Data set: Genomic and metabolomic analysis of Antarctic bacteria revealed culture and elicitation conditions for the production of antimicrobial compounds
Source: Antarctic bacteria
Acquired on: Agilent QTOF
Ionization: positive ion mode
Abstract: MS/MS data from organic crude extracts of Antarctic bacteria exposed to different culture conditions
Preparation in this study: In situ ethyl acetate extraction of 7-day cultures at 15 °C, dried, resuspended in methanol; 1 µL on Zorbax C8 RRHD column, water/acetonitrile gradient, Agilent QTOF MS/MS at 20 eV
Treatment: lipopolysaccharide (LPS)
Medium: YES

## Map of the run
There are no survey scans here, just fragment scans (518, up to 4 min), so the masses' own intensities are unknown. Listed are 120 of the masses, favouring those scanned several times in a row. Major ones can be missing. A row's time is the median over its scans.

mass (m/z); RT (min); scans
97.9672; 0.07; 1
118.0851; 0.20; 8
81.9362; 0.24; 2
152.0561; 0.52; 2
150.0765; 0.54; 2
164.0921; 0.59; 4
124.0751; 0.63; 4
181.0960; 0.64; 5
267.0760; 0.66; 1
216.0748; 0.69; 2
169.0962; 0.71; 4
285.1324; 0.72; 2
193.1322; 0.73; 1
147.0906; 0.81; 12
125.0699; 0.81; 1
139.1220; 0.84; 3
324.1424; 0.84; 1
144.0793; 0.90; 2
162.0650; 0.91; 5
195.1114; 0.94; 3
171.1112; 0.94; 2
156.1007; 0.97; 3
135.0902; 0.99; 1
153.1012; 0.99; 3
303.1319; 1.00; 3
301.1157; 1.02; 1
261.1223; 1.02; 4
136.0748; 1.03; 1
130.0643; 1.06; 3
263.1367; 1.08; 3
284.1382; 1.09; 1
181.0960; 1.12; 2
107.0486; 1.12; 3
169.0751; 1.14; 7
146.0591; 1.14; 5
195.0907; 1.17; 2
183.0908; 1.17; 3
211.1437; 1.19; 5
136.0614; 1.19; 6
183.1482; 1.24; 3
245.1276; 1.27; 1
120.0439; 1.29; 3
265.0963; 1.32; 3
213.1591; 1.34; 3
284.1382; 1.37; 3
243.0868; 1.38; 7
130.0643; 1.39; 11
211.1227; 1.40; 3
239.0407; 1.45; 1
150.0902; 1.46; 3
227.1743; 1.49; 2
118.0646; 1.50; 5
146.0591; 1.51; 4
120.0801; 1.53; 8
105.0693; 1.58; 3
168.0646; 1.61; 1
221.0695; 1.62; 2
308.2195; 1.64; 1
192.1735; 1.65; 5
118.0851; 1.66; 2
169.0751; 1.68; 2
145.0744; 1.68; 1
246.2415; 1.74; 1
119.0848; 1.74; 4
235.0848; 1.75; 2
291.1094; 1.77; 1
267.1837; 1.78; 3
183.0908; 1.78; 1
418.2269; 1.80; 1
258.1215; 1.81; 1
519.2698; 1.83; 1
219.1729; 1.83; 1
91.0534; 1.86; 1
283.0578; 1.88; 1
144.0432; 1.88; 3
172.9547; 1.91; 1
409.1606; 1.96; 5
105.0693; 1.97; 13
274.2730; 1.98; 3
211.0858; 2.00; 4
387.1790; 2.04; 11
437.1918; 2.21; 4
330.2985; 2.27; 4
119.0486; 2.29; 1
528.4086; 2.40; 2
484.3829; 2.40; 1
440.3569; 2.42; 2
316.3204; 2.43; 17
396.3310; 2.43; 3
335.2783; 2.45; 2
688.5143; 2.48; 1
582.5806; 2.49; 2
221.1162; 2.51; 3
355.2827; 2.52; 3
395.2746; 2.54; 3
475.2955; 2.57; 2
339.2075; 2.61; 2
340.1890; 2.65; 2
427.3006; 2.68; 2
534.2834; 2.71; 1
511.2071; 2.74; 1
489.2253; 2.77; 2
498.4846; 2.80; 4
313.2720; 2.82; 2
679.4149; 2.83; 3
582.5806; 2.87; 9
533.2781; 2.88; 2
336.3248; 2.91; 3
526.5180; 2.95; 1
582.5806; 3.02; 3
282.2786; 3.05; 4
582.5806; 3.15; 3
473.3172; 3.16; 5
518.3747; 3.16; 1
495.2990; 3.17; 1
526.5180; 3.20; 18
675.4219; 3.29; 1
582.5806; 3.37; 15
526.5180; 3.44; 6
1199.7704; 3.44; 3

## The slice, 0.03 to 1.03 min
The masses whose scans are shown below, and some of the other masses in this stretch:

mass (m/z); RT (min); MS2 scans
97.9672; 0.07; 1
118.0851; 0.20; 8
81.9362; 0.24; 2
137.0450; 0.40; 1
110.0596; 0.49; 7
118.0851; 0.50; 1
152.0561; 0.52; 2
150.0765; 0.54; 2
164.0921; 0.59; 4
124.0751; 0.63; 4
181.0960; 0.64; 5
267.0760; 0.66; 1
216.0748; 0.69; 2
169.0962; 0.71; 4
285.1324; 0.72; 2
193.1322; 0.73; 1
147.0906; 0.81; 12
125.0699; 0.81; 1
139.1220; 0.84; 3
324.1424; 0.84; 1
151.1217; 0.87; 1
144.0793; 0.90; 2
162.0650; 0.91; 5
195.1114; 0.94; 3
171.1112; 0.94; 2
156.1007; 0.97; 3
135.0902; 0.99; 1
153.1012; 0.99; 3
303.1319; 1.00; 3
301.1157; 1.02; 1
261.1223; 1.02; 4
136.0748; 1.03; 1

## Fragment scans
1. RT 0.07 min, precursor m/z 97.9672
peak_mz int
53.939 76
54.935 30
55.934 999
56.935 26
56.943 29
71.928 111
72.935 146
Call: Reads as inorganic or metal-containing ion. Confidence 0.80.

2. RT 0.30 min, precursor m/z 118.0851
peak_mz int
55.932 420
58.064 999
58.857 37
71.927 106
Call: Ion formula C5H12NO2+; adduct and structure open. Confidence 0.97. Class: Carboxylic acids and derivatives.
Assigned peaks:
- m/z 58.064 C3H8N+

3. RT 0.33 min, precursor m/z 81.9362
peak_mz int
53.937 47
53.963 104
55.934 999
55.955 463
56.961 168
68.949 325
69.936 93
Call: Reads as inorganic or metal-containing ion. Confidence 0.80.

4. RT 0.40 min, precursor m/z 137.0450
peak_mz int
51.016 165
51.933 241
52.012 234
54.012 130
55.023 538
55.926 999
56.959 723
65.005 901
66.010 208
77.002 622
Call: Ion formula C5H5N4O+; adduct and structure open. A better scan would help confirm this. Some main peaks are unassigned, so the spectrum may be mixed.

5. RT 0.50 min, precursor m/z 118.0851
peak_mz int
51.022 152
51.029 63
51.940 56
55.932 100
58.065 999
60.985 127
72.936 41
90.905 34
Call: Ion formula C5H12NO2+; adduct and structure open. A better scan would help confirm this. Confidence 0.96.
Assigned peaks:
- m/z 51.022 C4H3+
- m/z 58.065 C3H8N+

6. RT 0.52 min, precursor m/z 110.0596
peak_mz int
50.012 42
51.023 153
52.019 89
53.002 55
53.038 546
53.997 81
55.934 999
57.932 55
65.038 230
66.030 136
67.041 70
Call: Ion formula C6H8NO+; adduct and structure open. Some main peaks are unassigned, so the spectrum may be mixed.

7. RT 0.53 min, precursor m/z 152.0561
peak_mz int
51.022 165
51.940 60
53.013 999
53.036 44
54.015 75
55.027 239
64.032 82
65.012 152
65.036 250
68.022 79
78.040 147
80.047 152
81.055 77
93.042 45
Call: Ion formula C5H6N5O+; adduct and structure open. A better scan would help confirm this. Confidence 0.94.
Assigned peaks:
- m/z 53.013 C2HN2+
- m/z 55.027 C2H3N2+
- m/z 65.012 C3HN2+

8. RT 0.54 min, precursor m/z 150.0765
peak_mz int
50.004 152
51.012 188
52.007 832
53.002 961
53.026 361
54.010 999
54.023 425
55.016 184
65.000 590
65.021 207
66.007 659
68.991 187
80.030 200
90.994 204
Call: C6H8N5+; most likely C6H7N5 as [M+H]+. No structure assigned. Confidence 0.74.
Structure candidates for C6H7N5 [M+H]+, most likely first:
- 6-amino-9-methyl-9H-purin-9-ium, CN1C=Nc2c(N)ncnc21: 0.19
- 3-methyladenine, Cn1cnc(N)c2ncnc1-2: 0.08
- CNc1ncnc2nc[nH]c12: 0.07
- 7-Methyladenine, Cn1cnc2ncnc(N)c21: 0.04
- not listed: 0.62

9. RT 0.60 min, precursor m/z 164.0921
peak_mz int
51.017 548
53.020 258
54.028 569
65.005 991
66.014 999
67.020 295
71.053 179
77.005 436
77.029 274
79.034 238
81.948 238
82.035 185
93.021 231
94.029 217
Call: Ion formula C7H10N5+; adduct and structure open. A better scan would help confirm this. Some main peaks are unassigned, so the spectrum may be mixed.

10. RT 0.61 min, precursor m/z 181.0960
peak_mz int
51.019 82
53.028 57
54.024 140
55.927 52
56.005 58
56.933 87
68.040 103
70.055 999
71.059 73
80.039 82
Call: Ion formula C9H13N2O2+; adduct and structure open. A better scan would help confirm this. Some main peaks are unassigned, so the spectrum may be mixed.

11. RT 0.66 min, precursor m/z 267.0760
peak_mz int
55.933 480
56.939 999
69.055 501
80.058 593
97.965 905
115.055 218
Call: Best ion formula, uncertain: C15H11N2O3+. A better scan would help confirm this. Some main peaks are unassigned, so the spectrum may be mixed.

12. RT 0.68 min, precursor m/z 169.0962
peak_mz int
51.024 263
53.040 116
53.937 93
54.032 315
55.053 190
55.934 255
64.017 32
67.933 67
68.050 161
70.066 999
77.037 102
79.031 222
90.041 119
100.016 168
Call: Best ion formula, uncertain: C8H13N2O2+. Confidence 0.73.
Assigned peaks:
- m/z 51.024 C4H3+
- m/z 53.040 C4H5+
- m/z 54.032 C3H4N+
- m/z 55.053 C4H7+
- m/z 68.050 C4H6N+
- m/z 70.066 C4H8N+
- m/z 77.037 C6H5+

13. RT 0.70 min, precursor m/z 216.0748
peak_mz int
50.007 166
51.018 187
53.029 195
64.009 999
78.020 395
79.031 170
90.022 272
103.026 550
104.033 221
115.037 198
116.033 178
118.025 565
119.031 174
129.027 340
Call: Best ion formula, uncertain: C11H10N3O2+. A better scan would help confirm this. Some main peaks are unassigned, so the spectrum may be mixed.

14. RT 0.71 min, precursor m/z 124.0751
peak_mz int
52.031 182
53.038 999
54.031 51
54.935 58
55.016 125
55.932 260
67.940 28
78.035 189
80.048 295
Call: C7H10NO+; most likely C7H9NO as [M+H]+. No structure assigned. Confidence 0.88.
Structure candidates for C7H10NO [M]+, most likely first:
- 2-pyridin-1-ium-1-ylethanol, OCC[n+]1ccccc1: 0.17
- not listed: 0.83
Assigned peaks:
- m/z 53.038 C4H5+
- m/z 55.016 C3H3O+
- m/z 78.035 C5H4N+
- m/z 80.048 C5H6N+

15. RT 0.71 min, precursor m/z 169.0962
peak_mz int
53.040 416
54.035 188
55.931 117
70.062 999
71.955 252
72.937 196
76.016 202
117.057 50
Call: Best ion formula, uncertain: C8H13N2O2+. Some main peaks are unassigned, so the spectrum may be mixed.

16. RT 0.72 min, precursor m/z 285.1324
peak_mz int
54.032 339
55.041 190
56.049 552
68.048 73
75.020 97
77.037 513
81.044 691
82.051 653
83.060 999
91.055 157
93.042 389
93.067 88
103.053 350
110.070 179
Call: Fragments with one fitting formula: 91.055 C7H7+, 56.049 C3H6N+. Often a marker: 91.055 (benzyl or tropylium); isomers are possible. No formula scored well. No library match.

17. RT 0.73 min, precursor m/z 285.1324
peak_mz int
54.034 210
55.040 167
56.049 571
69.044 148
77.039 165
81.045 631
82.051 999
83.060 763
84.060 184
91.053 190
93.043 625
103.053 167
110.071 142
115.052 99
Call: Fragments with one fitting formula: 77.039 C6H5+, 69.044 C3H5N2+, 56.049 C3H6N+, 54.034 C3H4N+. Formula candidates: C15H17N4O2+, score 0.19. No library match.

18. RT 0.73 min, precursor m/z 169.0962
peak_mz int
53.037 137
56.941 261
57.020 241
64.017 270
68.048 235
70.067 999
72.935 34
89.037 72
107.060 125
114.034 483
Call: C8H13N2O2+; most likely C8H12N2O2 as [M+H]+. No structure assigned. Some main peaks are unassigned, so the spectrum may be mixed.

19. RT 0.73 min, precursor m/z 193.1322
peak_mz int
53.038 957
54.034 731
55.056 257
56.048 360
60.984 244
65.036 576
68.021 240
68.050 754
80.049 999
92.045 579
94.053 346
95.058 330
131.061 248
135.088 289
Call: C11H17N2O+; most likely C11H16N2O as [M+H]+. No structure assigned. Confidence 0.83.
Assigned peaks:
- m/z 53.038 C4H5+
- m/z 54.034 C3H4N+
- m/z 56.048 C3H6N+
- m/z 68.050 C4H6N+
- m/z 80.049 C5H6N+
- m/z 131.061 C8H7N2+

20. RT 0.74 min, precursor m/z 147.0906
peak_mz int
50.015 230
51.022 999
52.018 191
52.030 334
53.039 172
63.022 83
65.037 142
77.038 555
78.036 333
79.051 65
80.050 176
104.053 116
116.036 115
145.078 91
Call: Tentatively Dimethylbenzimidazole, Cc1cc2nc[nH]c2cc1C (C9H10N2, [M+H]+). Confidence 0.52.
Structure candidates for C9H10N2 [M+H]+, most likely first:
- Dimethylbenzimidazole, Cc1cc2nc[nH]c2cc1C: 0.52
- 1,3-Dimethylpyrrolo[1,2-a]pyrazine, Cc1cn2cccc2c(C)n1: 0.06
- 3,4-Dimethylpyrrolo[1,2-a]pyrazine, Cc1ncc2cccn2c1C: 0.05
- not listed: 0.37
Assigned peaks:
- m/z 51.022 C4H3+
- m/z 52.018 C3H2N+
- m/z 53.039 C4H5+
- m/z 63.022 C5H3+
- m/z 65.037 C5H5+
- m/z 77.038 C6H5+
- m/z 80.050 C5H6N+

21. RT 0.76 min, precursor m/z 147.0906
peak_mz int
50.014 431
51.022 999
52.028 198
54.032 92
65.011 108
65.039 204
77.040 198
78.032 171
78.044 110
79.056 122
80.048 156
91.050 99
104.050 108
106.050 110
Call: Tentatively Dimethylbenzimidazole, Cc1cc2nc[nH]c2cc1C (C9H10N2, [M+H]+). Confidence 0.68.
Structure candidates for C9H10N2 [M+H]+, most likely first:
- Dimethylbenzimidazole, Cc1cc2nc[nH]c2cc1C: 0.68
- not listed: 0.32
Assigned peaks:
- m/z 51.022 C4H3+
- m/z 54.032 C3H4N+
- m/z 65.039 C5H5+
- m/z 77.040 C6H5+
- m/z 78.032 C5H4N+
- m/z 80.048 C5H6N+
- m/z 104.050 C7H6N+

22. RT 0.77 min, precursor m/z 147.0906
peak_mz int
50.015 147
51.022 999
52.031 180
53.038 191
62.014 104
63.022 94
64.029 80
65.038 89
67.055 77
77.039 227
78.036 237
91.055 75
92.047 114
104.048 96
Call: Tentatively Dimethylbenzimidazole, Cc1cc2nc[nH]c2cc1C (C9H10N2, [M+H]+). Confidence 0.51.
Structure candidates for C9H10N2 [M+H]+, most likely first:
- Dimethylbenzimidazole, Cc1cc2nc[nH]c2cc1C: 0.51
- 1,3-Dimethylpyrrolo[1,2-a]pyrazine, Cc1cn2cccc2c(C)n1: 0.06
- 3,4-Dimethylpyrrolo[1,2-a]pyrazine, Cc1ncc2cccn2c1C: 0.05
- not listed: 0.38
Assigned peaks:
- m/z 51.022 C4H3+
- m/z 53.038 C4H5+
- m/z 63.022 C5H3+
- m/z 65.038 C5H5+
- m/z 67.055 C5H7+
- m/z 77.039 C6H5+
- m/z 91.055 C7H7+
- m/z 104.048 C7H6N+

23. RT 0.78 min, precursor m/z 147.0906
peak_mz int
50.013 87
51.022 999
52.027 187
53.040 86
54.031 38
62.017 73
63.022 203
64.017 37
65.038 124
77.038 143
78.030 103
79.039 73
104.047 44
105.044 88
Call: Tentatively Dimethylbenzimidazole, Cc1cc2nc[nH]c2cc1C (C9H10N2, [M+H]+). Confidence 0.52.
Structure candidates for C9H10N2 [M+H]+, most likely first:
- Dimethylbenzimidazole, Cc1cc2nc[nH]c2cc1C: 0.52
- 1,3-Dimethylpyrrolo[1,2-a]pyrazine, Cc1cn2cccc2c(C)n1: 0.06
- 3,4-Dimethylpyrrolo[1,2-a]pyrazine, Cc1ncc2cccn2c1C: 0.05
- not listed: 0.37
Assigned peaks:
- m/z 51.022 C4H3+
- m/z 53.040 C4H5+
- m/z 63.022 C5H3+
- m/z 65.038 C5H5+
- m/z 77.038 C6H5+
- m/z 105.044 C6H5N2+

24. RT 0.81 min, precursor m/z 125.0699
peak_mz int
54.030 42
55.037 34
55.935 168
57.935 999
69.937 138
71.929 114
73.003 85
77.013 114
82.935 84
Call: Best ion formula, uncertain: C6H9N2O+. A better scan would help confirm this. Some main peaks are unassigned, so the spectrum may be mixed.

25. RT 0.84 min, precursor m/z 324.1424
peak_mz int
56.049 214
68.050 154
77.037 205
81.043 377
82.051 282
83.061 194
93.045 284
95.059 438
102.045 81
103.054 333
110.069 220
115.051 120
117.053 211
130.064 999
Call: Fragments with one fitting formula: 117.053 C5H9O3+, 103.054 C8H7+, 83.061 C4H7N2+, 68.050 C4H6N+, 56.049 C3H6N+. No formula scored well. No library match.

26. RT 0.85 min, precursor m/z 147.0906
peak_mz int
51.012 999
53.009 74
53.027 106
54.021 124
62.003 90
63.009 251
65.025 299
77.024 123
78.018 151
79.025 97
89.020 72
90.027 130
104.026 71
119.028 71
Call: Ion formula C9H11N2+; adduct and structure open. Another ion of the same compound would help confirm this. Some main peaks are unassigned, so the spectrum may be mixed.

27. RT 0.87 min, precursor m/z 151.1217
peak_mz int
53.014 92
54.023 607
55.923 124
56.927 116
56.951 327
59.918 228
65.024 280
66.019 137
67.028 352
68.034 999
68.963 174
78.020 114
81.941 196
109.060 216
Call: Best ion formula, uncertain: C9H15N2+. A better scan would help confirm this. Some main peaks are unassigned, so the spectrum may be mixed.

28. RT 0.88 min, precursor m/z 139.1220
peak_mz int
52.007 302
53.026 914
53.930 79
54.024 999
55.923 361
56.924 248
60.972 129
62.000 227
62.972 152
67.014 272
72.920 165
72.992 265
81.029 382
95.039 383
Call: Best ion formula, uncertain: C8H15N2+. A better scan would help confirm this. Some main peaks are unassigned, so the spectrum may be mixed.

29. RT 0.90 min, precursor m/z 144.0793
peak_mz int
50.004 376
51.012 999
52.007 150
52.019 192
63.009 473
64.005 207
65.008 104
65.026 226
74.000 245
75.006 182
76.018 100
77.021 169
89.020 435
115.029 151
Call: Ion formula C10H10N+; adduct and structure open. A better scan would help confirm this. Some main peaks are unassigned, so the spectrum may be mixed.

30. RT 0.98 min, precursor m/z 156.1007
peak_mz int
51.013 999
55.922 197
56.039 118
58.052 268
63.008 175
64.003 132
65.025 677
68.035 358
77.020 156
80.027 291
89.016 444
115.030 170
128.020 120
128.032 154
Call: Best ion formula, uncertain: C8H14NO2+. A better scan would help confirm this. Some main peaks are unassigned, so the spectrum may be mixed.

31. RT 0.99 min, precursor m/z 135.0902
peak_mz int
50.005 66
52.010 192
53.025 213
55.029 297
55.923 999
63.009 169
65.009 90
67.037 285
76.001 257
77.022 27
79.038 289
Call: Best ion formula, uncertain: C8H11N2+. A better scan would help confirm this. Some main peaks are unassigned, so the spectrum may be mixed.

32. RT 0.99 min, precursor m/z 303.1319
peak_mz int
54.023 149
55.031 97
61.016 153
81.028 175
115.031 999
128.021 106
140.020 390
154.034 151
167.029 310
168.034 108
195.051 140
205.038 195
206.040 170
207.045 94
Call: Best ion formula, uncertain: C16H19N2O4+. Another ion of the same compound would help confirm this. Some main peaks are unassigned, so the spectrum may be mixed.

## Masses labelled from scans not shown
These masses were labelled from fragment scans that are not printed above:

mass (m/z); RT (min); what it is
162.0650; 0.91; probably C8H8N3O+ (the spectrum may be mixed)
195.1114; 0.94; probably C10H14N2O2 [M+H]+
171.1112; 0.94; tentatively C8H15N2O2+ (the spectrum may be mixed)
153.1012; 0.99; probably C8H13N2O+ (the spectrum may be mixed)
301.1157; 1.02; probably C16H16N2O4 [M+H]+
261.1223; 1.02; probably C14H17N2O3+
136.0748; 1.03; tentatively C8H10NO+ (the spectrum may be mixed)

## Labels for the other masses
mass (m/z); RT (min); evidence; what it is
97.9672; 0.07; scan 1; probably an inorganic or metal-containing ion
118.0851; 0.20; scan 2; C5H12NO2+
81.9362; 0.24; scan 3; probably an inorganic or metal-containing ion
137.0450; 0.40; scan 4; probably C5H5N4O+ (the spectrum may be mixed)
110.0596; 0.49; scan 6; probably C6H8NO+ (the spectrum may be mixed)
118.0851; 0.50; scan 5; probably C5H12NO2+
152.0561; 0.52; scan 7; probably C5H6N5O+
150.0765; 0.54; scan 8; probably C6H7N5 [M+H]+
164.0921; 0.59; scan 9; probably C7H10N5+ (the spectrum may be mixed)
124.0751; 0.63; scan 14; probably C7H9NO [M+H]+
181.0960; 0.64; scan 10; probably C9H13N2O2+ (the spectrum may be mixed)
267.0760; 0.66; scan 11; tentatively C15H11N2O3+ (the spectrum may be mixed)
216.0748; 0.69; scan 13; tentatively C11H10N3O2+ (the spectrum may be mixed)
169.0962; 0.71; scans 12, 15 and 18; probably C8H12N2O2 [M+H]+ (the spectrum may be mixed)
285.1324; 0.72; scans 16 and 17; no label
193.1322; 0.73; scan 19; probably C11H16N2O [M+H]+
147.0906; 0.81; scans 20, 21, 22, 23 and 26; tentatively Dimethylbenzimidazole, C9H10N2 [M+H]+
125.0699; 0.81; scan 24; tentatively C6H9N2O+ (the spectrum may be mixed)
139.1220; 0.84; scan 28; tentatively C8H15N2+ (the spectrum may be mixed)
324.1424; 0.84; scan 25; no label
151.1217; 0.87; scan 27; tentatively C9H15N2+ (the spectrum may be mixed)
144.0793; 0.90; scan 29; probably C10H10N+ (the spectrum may be mixed)
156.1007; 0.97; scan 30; tentatively C8H14NO2+ (the spectrum may be mixed)
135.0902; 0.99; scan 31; tentatively C8H11N2+ (the spectrum may be mixed)
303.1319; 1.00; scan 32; tentatively C16H19N2O4+ (the spectrum may be mixed)